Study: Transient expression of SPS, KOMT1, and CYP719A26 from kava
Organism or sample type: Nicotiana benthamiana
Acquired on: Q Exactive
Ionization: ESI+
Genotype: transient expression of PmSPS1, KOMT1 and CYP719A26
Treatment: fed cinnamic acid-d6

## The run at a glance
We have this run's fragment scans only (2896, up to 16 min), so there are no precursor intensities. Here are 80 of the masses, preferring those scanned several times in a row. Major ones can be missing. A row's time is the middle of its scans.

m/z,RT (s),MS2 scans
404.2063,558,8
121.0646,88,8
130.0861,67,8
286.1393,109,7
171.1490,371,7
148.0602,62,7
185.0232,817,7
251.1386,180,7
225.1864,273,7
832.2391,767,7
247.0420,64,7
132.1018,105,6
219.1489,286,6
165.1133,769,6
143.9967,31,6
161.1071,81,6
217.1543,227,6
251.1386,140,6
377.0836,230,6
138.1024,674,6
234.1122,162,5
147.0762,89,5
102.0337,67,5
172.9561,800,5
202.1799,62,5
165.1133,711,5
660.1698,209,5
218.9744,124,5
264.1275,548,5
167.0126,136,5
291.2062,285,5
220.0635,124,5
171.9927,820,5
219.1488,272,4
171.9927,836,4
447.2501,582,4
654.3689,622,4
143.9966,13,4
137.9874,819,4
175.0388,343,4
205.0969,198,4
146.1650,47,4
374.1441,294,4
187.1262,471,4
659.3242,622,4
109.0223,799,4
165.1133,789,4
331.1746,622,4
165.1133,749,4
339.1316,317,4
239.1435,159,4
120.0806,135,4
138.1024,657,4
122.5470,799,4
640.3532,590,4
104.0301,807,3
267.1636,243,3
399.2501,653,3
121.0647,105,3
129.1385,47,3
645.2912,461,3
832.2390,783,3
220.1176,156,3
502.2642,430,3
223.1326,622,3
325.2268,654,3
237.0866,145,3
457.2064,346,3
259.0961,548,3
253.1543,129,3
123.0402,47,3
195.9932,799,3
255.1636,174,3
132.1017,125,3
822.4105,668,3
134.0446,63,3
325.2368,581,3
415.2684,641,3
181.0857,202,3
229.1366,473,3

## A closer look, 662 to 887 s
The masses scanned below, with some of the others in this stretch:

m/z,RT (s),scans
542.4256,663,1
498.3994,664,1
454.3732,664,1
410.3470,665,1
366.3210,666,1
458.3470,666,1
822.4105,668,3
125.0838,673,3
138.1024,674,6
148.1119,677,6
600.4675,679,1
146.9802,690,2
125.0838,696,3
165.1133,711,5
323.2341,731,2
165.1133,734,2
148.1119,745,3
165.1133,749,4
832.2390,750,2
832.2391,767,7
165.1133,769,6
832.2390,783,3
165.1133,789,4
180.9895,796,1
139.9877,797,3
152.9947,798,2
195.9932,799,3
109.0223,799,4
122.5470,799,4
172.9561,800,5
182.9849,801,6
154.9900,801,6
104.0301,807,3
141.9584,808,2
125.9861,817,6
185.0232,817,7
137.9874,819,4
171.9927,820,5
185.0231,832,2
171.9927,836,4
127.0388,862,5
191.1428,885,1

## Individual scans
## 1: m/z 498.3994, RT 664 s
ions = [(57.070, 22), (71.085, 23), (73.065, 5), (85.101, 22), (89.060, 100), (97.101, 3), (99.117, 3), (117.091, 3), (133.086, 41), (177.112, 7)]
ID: Tentatively CCCCCCCCCCCOCCOCCOCCOCCOCCOCCOCCO or a related isomer (C25H52O8, [M+NH4]+).
Annotated peaks: 177.112 C8H17O4+; 133.086 C6H13O3+; 89.060 C4H9O2+; 85.101 C6H13+; 73.065 C4H9O+; 71.085 C5H11+; 57.070 C4H9+

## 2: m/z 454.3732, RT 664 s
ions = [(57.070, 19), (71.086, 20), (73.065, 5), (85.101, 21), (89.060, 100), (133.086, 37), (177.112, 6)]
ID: Tentatively CCCCCCCCCCCOCCOCCOCCOCCOCCOCCO or a related isomer (C23H48O7, [M+NH4]+). Class: Organooxygen compounds.
Annotated peaks: 177.112 C8H17O4+; 133.086 C6H13O3+; 89.060 C4H9O2+; 85.101 C6H13+; 73.065 C4H9O+; 71.086 C5H11+; 57.070 C4H9+

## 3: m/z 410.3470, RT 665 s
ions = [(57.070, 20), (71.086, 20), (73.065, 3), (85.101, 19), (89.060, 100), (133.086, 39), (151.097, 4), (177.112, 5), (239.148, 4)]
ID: Tentatively 2-[2-[2-[2-(2-undecoxyethoxy)ethoxy]ethoxy]ethoxy]ethanol, CCCCCCCCCCCOCCOCCOCCOCCOCCO or a related isomer (C21H44O6, [M+NH4]+). Class: Organooxygen compounds.
Annotated peaks: 85.101 C6H13+; 71.086 C5H11+; 57.070 C4H9+

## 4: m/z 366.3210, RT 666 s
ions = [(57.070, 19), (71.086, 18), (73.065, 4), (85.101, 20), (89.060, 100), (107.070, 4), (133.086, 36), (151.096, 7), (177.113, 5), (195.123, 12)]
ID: Ion C19H44NO5+, likely [M+NH4]+ of C19H40O5; structure open. Class: Organooxygen compounds.
Structure candidates for C19H40O5 [M+NH4]+, most likely first: 2-[2-[2-(2-undecoxyethoxy)ethoxy]ethoxy]ethanol, CCCCCCCCCCCOCCOCCOCCOCCO: 0.50; 2-[2-[2-[2-(9-methyldecoxy)ethoxy]ethoxy]ethoxy]ethanol, CC(C)CCCCCCCCOCCOCCOCCOCCO: 0.04; other: 0.46
Annotated peaks: 195.123 C8H19O5+; 151.096 C6H15O4+; 107.070 C4H11O3+; 85.101 C6H13+; 71.086 C5H11+; 57.070 C4H9+

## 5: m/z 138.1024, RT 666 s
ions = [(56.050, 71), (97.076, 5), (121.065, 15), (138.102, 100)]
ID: Composition C7H12N3+; not identified further.
Structure candidates for C7H11N3 [M+H]+, most likely first: 2-ethyl-4,6-dimethyl-1,3,5-triazine, CCc1nc(C)nc(C)n1: 0.10; other: 0.90
Annotated peaks: 138.102 precursor; 97.076 C5H9N2+ (C2H3N lost); 56.050 C3H6N+ (C4H6N2 lost)

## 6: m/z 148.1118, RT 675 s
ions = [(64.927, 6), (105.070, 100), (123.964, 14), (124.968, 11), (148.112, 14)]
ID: Composition C10H14N+; not identified further.
Annotated peaks: 148.112 precursor; 105.070 C8H9+ (C2H5N lost)

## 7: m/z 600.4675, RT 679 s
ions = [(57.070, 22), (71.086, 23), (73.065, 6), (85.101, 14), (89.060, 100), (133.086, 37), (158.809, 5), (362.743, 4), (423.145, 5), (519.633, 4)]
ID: [M+NH4]+ of C30H62O10. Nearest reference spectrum Polidocanol, CCCCCCCCCCCCOCCOCCOCCOCCOCCOCCOCCOCCOCCO; the fit is partial, so an isomer is as likely. The spectrum does not place double bonds or branches. Compound class: Organic oxygen compounds / Organooxygen compounds.
Annotated peaks: 133.086 C6H13O3+; 89.060 C4H9O2+; 85.101 C6H13+; 73.065 C4H9O+; 71.086 C5H11+; 57.070 C4H9+

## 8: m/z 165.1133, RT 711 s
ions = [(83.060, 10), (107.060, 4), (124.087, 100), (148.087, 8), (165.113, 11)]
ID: Composition C8H13N4+; not identified further.
Annotated peaks: 165.113 precursor; 148.087 C8H10N3+ (NH3 lost); 124.087 C6H10N3+ (C2H3N lost); 83.060 C4H7N2+ (C4H6N2 lost)

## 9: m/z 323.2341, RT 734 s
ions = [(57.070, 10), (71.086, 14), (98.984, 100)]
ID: Ion C16H36O4P+, likely [M+H]+ of C16H35O4P; structure open. Class: Organic phosphoric acids and derivatives.
Annotated peaks: 98.984 H4O4P+; 71.086 C5H11+; 57.070 C4H9+

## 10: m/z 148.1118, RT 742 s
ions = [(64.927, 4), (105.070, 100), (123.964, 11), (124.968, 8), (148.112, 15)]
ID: Composition C10H14N+; not identified further.
Annotated peaks: 148.112 precursor; 105.070 C8H9+ (C2H5N lost)

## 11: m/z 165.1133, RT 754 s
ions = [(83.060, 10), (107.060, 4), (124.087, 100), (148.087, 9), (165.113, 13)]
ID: Composition C8H13N4+; not identified further.
Annotated peaks: 165.113 precursor; 148.087 C8H10N3+ (NH3 lost); 124.087 C6H10N3+ (C2H3N lost); 107.060 C6H7N2+ (C2H6N2 lost); 83.060 C4H7N2+ (C4H6N2 lost)

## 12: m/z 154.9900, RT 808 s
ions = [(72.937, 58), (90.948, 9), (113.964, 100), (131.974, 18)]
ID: Likely inorganic or metal-containing ion.

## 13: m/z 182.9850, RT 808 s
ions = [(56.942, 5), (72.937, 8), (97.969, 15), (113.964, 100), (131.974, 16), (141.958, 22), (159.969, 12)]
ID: Likely inorganic or metal-containing ion.

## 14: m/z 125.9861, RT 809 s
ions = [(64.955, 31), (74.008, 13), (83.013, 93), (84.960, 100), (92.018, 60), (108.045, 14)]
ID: Likely inorganic or metal-containing ion. A better scan would help confirm this.

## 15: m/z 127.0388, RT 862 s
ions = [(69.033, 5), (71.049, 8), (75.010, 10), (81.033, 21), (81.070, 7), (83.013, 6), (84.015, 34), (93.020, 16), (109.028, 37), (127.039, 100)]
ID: Composition C6H7O3+; not identified further.
Annotated peaks: 127.039 precursor; 109.028 C6H5O2+ (H2O lost); 83.013 C4H3O2+ (C2H4O lost); 81.033 C5H5O+ (CH2O2 lost); 71.049 C4H7O+ (C2O2 lost); 69.033 C4H5O+ (C2H2O2 lost)

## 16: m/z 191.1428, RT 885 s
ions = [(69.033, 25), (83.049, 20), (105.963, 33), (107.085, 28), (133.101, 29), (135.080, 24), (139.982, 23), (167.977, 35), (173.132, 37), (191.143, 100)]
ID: Composition C13H19O+; not identified further.
Annotated peaks: 191.143 precursor; 173.132 C13H17+ (H2O lost); 135.080 C9H11O+ (C4H8 lost); 133.101 C10H13+ (C3H6O lost); 107.085 C8H11+ (C5H8O lost); 83.049 C5H7O+; 69.033 C4H5O+

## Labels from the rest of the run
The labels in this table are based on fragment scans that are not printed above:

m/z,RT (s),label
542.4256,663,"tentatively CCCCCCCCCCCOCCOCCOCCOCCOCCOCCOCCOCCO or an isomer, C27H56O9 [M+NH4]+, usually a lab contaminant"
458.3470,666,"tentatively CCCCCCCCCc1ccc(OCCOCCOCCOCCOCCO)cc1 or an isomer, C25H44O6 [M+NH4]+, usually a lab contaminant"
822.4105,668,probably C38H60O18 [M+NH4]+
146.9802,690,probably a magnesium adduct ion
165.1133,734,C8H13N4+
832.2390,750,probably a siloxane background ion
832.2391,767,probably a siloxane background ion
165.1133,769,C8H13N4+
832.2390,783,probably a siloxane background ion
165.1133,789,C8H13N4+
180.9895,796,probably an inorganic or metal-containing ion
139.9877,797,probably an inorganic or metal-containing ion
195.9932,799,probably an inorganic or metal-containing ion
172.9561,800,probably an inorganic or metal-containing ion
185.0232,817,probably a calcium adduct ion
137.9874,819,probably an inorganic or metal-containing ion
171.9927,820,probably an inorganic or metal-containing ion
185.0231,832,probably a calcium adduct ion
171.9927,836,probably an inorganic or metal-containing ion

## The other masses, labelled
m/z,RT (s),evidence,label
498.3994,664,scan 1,"tentatively CCCCCCCCCCCOCCOCCOCCOCCOCCOCCOCCO or an isomer, C25H52O8 [M+NH4]+, usually a lab contaminant"
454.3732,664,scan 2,"tentatively CCCCCCCCCCCOCCOCCOCCOCCOCCOCCO or an isomer, C23H48O7 [M+NH4]+, usually a lab contaminant"
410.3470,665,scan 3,"tentatively 2-[2-[2-[2-(2-undecoxyethoxy)ethoxy]ethoxy]ethoxy]ethanol or an isomer, C21H44O6 [M+NH4]+, usually a lab contaminant"
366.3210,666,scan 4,"probably C19H40O5 [M+NH4]+, in a PEG-type series, so probably a contaminant"
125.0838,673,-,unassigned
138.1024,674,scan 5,C7H12N3+
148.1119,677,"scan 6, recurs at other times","C10H14N+ (perhaps background, or a peak's tail)"
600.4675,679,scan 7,"tentatively Polidocanol or an isomer, C30H62O10 [M+NH4]+, usually a lab contaminant"
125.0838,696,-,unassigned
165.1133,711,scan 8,C8H13N4+
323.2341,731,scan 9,probably C16H35O4P [M+H]+
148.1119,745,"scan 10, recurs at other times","C10H14N+ (perhaps background, or a peak's tail)"
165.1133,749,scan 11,C8H13N4+
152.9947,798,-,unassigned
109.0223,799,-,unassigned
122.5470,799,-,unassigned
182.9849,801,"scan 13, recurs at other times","probably an inorganic or metal-containing ion (perhaps background, or a peak's tail)"
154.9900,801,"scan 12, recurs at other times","probably an inorganic or metal-containing ion (perhaps background, or a peak's tail)"
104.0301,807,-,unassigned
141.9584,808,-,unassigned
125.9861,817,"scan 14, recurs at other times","probably an inorganic or metal-containing ion (perhaps background, or a peak's tail)"
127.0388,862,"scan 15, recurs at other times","C6H7O3+ (perhaps background, or a peak's tail)"
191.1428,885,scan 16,C13H19O+